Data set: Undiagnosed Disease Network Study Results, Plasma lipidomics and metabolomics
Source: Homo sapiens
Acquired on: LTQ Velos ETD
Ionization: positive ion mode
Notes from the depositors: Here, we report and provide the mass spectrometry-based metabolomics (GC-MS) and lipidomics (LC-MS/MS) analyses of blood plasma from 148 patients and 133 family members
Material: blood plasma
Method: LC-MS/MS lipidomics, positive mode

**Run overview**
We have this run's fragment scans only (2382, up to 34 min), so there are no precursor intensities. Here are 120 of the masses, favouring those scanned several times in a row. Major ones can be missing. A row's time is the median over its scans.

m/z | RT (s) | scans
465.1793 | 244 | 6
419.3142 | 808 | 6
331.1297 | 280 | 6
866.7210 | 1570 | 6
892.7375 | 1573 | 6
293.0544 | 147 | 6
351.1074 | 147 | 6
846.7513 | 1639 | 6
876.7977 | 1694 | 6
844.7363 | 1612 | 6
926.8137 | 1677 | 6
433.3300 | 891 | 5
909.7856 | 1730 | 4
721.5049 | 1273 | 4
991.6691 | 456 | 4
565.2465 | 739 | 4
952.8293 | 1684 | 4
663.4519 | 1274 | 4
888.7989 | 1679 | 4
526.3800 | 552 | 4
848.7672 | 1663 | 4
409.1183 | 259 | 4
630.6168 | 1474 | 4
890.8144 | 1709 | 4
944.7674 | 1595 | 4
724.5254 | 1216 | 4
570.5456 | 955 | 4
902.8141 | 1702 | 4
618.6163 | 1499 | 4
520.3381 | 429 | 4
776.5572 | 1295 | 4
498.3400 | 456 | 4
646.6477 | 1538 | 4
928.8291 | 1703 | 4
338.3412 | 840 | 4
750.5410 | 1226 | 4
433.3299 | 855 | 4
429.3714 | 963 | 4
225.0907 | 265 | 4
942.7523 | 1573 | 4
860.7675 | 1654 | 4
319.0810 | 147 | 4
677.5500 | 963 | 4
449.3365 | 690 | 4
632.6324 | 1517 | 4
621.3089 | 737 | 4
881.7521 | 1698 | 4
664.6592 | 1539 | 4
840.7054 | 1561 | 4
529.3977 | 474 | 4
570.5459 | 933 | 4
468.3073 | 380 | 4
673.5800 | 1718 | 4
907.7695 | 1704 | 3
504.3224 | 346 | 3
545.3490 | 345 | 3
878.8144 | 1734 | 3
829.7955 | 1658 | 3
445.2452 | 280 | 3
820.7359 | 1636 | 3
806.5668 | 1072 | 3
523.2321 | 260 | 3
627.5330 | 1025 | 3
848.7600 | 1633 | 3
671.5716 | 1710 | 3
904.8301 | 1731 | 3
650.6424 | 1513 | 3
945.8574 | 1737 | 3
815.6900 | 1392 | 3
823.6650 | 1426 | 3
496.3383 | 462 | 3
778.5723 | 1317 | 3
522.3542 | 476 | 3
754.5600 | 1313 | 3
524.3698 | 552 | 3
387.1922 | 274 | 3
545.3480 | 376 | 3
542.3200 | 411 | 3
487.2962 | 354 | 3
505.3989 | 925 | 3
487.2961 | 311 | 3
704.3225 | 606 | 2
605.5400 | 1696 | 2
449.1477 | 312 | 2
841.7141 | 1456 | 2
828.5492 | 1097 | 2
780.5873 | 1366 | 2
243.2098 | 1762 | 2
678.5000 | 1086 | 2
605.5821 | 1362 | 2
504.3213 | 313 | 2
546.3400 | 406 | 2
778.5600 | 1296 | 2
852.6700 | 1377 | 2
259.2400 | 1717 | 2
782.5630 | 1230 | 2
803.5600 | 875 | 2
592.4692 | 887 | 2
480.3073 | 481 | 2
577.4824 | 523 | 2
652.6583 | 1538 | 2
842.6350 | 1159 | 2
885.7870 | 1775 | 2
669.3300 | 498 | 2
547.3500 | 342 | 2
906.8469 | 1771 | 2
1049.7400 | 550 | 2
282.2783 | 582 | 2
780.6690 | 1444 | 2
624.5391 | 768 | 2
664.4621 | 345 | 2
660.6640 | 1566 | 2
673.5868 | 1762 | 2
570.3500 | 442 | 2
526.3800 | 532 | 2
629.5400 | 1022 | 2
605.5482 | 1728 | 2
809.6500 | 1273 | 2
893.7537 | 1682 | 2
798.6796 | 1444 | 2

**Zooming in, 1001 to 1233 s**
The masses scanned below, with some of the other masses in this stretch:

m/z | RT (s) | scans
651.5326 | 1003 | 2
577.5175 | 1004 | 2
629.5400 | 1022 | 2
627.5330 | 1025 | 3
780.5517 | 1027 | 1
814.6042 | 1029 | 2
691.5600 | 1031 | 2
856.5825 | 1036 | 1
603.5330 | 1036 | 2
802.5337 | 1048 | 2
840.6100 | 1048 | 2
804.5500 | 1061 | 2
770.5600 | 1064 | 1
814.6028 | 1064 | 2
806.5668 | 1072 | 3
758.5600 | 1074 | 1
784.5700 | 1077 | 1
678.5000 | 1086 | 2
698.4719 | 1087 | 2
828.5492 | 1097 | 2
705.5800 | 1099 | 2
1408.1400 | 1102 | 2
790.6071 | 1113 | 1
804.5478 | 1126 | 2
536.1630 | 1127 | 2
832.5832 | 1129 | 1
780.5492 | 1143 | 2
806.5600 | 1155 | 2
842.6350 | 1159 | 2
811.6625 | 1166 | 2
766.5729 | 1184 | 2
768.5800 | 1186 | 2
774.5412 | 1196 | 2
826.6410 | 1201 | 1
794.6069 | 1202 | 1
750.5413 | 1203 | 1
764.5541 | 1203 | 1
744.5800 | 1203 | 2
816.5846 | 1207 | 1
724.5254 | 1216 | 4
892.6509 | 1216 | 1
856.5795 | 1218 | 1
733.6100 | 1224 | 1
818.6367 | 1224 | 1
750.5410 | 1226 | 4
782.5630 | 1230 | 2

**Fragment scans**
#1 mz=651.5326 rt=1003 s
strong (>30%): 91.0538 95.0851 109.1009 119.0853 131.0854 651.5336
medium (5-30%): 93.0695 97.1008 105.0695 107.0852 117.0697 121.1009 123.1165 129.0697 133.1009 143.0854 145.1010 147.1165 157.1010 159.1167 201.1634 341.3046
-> Likely formula C43H72O5 ([M+H-H2O]+, ion C43H71O4+). Confidence 0.95.
Peak assignments:
- 651.5336: precursor
- 341.3046: C21H41O3+
- 201.1634: C15H21+
- 159.1167: C12H15+
- 157.1010: C12H13+
- 147.1165: C11H15+
- 145.1010: C11H13+
- 143.0854: C11H11+
- 133.1009: C10H13+
- 131.0854: C10H11+
- 129.0697: C10H9+
- 123.1165: C9H15+
- 121.1009: C9H13+
- 119.0853: C9H11+
- 117.0697: C9H9+
- 109.1009: C8H13+
- 107.0852: C8H11+
- 105.0695: C8H9+
- 97.1008: C7H13+
- 95.0851: C7H11+
- 93.0695: C7H9+
- 91.0538: C7H7+

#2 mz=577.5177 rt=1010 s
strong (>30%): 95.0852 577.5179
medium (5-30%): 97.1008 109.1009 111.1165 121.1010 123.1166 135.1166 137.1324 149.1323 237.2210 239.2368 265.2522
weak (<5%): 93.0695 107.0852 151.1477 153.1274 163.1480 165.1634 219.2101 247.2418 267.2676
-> The ion is C37H69O4+. Confidence 1.00.
Peak assignments:
- 577.5179: precursor
- 267.2676: C18H35O+
- 265.2522: C18H33O+
- 247.2418: C18H31+
- 239.2368: C16H31O+
- 237.2210: C16H29O+
- 219.2101: C16H27+
- 165.1634: C12H21+
- 163.1480: C12H19+
- 153.1274: C10H17O+
- 151.1477: C11H19+
- 149.1323: C11H17+
- 137.1324: C10H17+
- 135.1166: C10H15+
- 123.1166: C9H15+
- 121.1010: C9H13+
- 111.1165: C8H15+
- 109.1009: C8H13+
- 107.0852: C8H11+
- 97.1008: C7H13+
- 95.0852: C7H11+
- 93.0695: C7H9+

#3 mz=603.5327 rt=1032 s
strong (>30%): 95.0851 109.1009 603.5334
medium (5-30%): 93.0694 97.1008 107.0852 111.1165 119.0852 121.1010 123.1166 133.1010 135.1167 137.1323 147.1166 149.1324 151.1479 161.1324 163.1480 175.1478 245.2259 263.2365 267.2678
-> Likely formula C39H72O5 ([M+H-H2O]+, ion C39H71O4+). Confidence 0.92. Class: Glycerolipids.
Peak assignments:
- 603.5334: precursor
- 267.2678: C18H35O+
- 263.2365: C18H31O+
- 245.2259: C18H29+
- 175.1478: C13H19+
- 163.1480: C12H19+
- 161.1324: C12H17+
- 151.1479: C11H19+
- 149.1324: C11H17+
- 147.1166: C11H15+
- 137.1323: C10H17+
- 135.1167: C10H15+
- 133.1010: C10H13+
- 123.1166: C9H15+
- 121.1010: C9H13+
- 119.0852: C9H11+
- 111.1165: C8H15+
- 109.1009: C8H13+
- 107.0852: C8H11+
- 97.1008: C7H13+
- 95.0851: C7H11+
- 93.0694: C7H9+

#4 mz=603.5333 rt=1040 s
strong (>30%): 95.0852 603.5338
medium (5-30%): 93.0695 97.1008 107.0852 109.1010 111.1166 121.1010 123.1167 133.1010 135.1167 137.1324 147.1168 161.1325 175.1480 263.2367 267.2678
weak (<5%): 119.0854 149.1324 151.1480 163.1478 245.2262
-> Likely formula C39H72O5 ([M+H-H2O]+, ion C39H71O4+). Confidence 0.92. Class: Glycerolipids.
Peak assignments:
- 603.5338: precursor
- 267.2678: C18H35O+
- 263.2367: C18H31O+
- 245.2262: C18H29+
- 175.1480: C13H19+
- 163.1478: C12H19+
- 161.1325: C12H17+
- 151.1480: C11H19+
- 149.1324: C11H17+
- 147.1168: C11H15+
- 137.1324: C10H17+
- 135.1167: C10H15+
- 133.1010: C10H13+
- 123.1167: C9H15+
- 121.1010: C9H13+
- 119.0854: C9H11+
- 111.1166: C8H15+
- 109.1010: C8H13+
- 107.0852: C8H11+
- 97.1008: C7H13+
- 95.0852: C7H11+
- 93.0695: C7H9+

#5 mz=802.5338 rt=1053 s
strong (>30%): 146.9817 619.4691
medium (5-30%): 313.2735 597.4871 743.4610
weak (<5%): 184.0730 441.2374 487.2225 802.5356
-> Likely formula C44H78NO8P ([M+Na]+, ion C44H78NNaO8P+). Confidence 0.99. Class: Glycerophospholipids.
Peak assignments:
- 802.5356: precursor
- 743.4610: C41H69NaO8P+
- 597.4871: C39H65O4+
- 487.2225: C25H37NaO6P+
- 313.2735: C19H37O3+
- 146.9817: C2H5NaO4P+

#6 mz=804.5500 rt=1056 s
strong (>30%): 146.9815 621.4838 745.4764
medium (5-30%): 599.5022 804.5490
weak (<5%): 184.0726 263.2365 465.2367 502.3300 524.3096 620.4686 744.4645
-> Likely formula C44H80NO8P ([M+Na]+, ion C44H80NNaO8P+). Confidence 0.94. Class: Glycerophospholipids.
Peak assignments:
- 804.5490: precursor
- 745.4764: C41H71NaO8P+
- 465.2367: C23H39NaO6P+
- 146.9815: C2H5NaO4P+

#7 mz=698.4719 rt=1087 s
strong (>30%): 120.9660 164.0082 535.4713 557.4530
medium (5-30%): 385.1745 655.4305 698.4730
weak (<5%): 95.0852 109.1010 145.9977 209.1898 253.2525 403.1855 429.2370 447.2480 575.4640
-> Likely formula C36H70NO8P ([M+Na]+, ion C36H70NNaO8P+). Confidence 0.99. Class: Glycerophospholipids.
Peak assignments:
- 698.4730: precursor
- 655.4305: C34H65NaO8P+
- 557.4530: C34H62NaO4+
- 535.4713: C34H63O4+
- 385.1745: C17H31NaO6P+
- 164.0082: C2H8NNaO4P+
- 145.9977: C2H6NNaO3P+

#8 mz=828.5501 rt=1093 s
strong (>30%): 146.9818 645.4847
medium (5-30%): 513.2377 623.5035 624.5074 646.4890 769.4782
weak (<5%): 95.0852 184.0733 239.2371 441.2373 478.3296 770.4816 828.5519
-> Likely formula C46H80NO8P ([M+Na]+, ion C46H80NNaO8P+). Confidence 0.96. Class: Glycerophospholipids.
Peak assignments:
- 828.5519: precursor
- 769.4782: C43H71NaO8P+
- 623.5035: C41H67O4+
- 513.2377: C27H39NaO6P+
- 146.9818: C2H5NaO4P+

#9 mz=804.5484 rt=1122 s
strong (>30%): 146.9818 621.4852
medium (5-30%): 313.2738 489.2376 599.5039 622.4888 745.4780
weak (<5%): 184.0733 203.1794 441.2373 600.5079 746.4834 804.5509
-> Likely formula C44H80NO8P ([M+Na]+, ion C44H80NNaO8P+). Confidence 0.95. Class: Glycerophospholipids.
Peak assignments:
- 804.5509: precursor
- 745.4780: C41H71NaO8P+
- 599.5039: C39H67O4+
- 489.2376: C25H39NaO6P+
- 313.2738: C19H37O3+
- 146.9818: C2H5NaO4P+

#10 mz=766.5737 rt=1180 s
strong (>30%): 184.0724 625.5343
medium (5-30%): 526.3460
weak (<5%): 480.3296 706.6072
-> Lipid: PC O-36:5 (C44H80NO7P, [M+H]+). Sum composition; the individual chains are not resolved.
Peak assignments:
- 184.0724: C5H15NO4P+

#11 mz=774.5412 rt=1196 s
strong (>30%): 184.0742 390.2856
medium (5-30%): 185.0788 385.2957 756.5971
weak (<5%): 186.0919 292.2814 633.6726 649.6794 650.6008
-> The ion is C45H77NO7P+. This scan alone may not settle the call.

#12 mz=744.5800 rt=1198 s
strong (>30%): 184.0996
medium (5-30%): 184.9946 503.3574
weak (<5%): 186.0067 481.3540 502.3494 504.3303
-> Best ion formula, uncertain: C42H81NO7P+. The selected precursor is its M+2 isotope peak.

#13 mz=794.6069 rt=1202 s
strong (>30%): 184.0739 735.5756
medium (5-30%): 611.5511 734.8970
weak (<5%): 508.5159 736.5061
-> [M+H]+ of PC O-38:5, C46H84NO7P (rule-based lipid annotation). Only the total of carbons and double bonds is known.
Peak assignments:
- 611.5511: C38H76O3P+
- 184.0739: C5H15NO4P+

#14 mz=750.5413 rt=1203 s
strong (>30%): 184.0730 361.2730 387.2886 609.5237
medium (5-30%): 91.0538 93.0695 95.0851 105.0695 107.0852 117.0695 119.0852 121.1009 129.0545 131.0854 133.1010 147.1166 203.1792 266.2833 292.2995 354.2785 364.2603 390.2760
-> The ion is C43H77NO7P+. Confidence 0.99. Class: Glycerophospholipids.
Peak assignments:
- 609.5237: C41H69O3+
- 390.2760: C20H41NO4P+
- 387.2886: C25H39O3+
- 364.2603: C18H39NO4P+
- 361.2730: C23H37O3+
- 354.2785: C24H36NO+
- 292.2995: C20H38N+
- 266.2833: C18H36N+
- 203.1792: C15H23+
- 184.0730: C5H15NO4P+
- 147.1166: C11H15+
- 133.1010: C10H13+
- 131.0854: C10H11+
- 129.0545: C6H9O3+
- 121.1009: C9H13+
- 119.0852: C9H11+
- 117.0695: C9H9+
- 107.0852: C8H11+
- 105.0695: C8H9+
- 95.0851: C7H11+
- 93.0695: C7H9+
- 91.0538: C7H7+

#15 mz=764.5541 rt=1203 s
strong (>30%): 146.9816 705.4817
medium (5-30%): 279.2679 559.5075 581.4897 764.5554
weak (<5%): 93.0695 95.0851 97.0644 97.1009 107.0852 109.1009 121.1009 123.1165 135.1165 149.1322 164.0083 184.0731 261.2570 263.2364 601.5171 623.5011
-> Likely formula C42H80NO7P ([M+Na]+, ion C42H80NNaO7P+). Confidence 0.98.
Peak assignments:
- 764.5554: precursor
- 705.4817: C39H71NaO7P+
- 559.5075: C37H67O3+
- 279.2679: C19H35O+
- 146.9816: C2H5NaO4P+
- 95.0851: C7H11+

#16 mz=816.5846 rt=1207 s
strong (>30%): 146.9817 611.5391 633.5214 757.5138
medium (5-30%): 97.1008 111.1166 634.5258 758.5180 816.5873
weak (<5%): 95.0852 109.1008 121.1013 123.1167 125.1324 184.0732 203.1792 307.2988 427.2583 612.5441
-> Likely formula C46H84NO7P ([M+Na]+, ion C46H84NNaO7P+). Confidence 0.95. Class: Glycerophospholipids.
Peak assignments:
- 816.5873: precursor
- 757.5138: C43H75NaO7P+
- 611.5391: C41H71O3+
- 146.9817: C2H5NaO4P+
- 111.1166: C8H15+
- 97.1008: C7H13+

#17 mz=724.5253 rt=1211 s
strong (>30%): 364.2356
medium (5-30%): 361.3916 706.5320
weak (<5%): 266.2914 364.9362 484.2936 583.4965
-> Best ion formula, uncertain: C41H75NO7P+. Confidence 0.82. Class: Glycerophospholipids. This scan alone may not settle the call.

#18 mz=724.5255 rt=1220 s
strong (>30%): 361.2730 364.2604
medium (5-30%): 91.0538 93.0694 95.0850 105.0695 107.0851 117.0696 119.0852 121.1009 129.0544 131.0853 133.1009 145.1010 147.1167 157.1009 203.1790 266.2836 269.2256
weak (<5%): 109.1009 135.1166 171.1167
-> The ion is C41H75NO7P+. Confidence 1.00. Class: Glycerophospholipids.
Peak assignments:
- 364.2604: C18H39NO4P+
- 361.2730: C23H37O3+
- 269.2256: C20H29+
- 266.2836: C18H36N+
- 203.1790: C15H23+
- 171.1167: C13H15+
- 157.1009: C12H13+
- 147.1167: C11H15+
- 145.1010: C11H13+
- 135.1166: C10H15+
- 133.1009: C10H13+
- 131.0853: C10H11+
- 129.0544: C6H9O3+
- 121.1009: C9H13+
- 119.0852: C9H11+
- 117.0696: C9H9+
- 109.1009: C8H13+
- 107.0851: C8H11+
- 105.0695: C8H9+
- 95.0850: C7H11+
- 93.0694: C7H9+
- 91.0538: C7H7+

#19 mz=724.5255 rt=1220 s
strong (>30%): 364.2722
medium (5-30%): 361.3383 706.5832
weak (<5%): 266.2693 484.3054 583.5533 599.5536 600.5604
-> Best ion formula, uncertain: C41H75NO7P+. Confidence 0.89. Class: Glycerophospholipids. This scan alone may not settle the call.

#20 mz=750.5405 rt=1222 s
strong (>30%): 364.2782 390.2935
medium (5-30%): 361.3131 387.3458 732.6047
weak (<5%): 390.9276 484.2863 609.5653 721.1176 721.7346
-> The ion is C43H77NO7P+. This scan alone may not settle the call.

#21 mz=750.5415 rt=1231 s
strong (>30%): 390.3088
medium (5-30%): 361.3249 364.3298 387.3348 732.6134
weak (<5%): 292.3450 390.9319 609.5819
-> Best ion formula, uncertain: C43H77NO7P+. This scan alone may not settle the call. Some main peaks are unassigned, so the spectrum may be mixed.

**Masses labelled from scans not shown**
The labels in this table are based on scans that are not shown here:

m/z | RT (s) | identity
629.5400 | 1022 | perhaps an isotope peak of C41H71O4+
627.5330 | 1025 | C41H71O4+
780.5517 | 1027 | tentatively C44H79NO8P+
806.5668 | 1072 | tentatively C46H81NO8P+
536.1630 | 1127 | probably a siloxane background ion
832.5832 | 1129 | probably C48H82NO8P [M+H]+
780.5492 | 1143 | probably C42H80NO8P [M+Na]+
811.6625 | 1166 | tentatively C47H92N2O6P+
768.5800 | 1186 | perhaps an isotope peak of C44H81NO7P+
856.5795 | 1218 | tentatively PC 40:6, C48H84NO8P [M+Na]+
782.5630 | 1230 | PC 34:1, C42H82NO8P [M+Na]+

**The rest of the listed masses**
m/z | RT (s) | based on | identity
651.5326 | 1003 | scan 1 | probably C43H72O5 [M+H-H2O]+
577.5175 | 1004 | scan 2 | C37H69O4+
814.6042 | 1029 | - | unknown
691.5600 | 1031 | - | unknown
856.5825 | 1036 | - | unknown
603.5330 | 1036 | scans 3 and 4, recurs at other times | probably C39H72O5 [M+H-H2O]+ (perhaps background, or a peak's tail)
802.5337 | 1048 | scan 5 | probably C44H78NO8P [M+Na]+
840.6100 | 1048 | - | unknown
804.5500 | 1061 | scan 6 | probably C44H80NO8P [M+Na]+
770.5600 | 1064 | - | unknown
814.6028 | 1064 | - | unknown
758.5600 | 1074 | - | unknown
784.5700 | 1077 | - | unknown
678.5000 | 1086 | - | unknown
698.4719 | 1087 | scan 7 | probably C36H70NO8P [M+Na]+
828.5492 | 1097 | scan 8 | probably C46H80NO8P [M+Na]+
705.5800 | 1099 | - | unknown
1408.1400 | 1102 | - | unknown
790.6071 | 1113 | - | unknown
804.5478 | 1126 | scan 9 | probably C44H80NO8P [M+Na]+
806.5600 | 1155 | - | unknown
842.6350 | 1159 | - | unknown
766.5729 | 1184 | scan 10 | PC O-36:5, C44H80NO7P [M+H]+
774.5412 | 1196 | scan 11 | probably C45H77NO7P+
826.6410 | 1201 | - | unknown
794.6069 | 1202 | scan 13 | PC O-38:5, C46H84NO7P [M+H]+
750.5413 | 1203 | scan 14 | C43H77NO7P+
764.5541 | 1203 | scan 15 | probably C42H80NO7P [M+Na]+
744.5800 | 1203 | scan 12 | perhaps an isotope peak of C42H81NO7P+
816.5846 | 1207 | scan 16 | probably C46H84NO7P [M+Na]+
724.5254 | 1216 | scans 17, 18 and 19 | tentatively C41H75NO7P+
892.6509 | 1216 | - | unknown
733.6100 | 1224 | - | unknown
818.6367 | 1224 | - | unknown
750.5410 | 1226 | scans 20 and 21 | probably C43H77NO7P+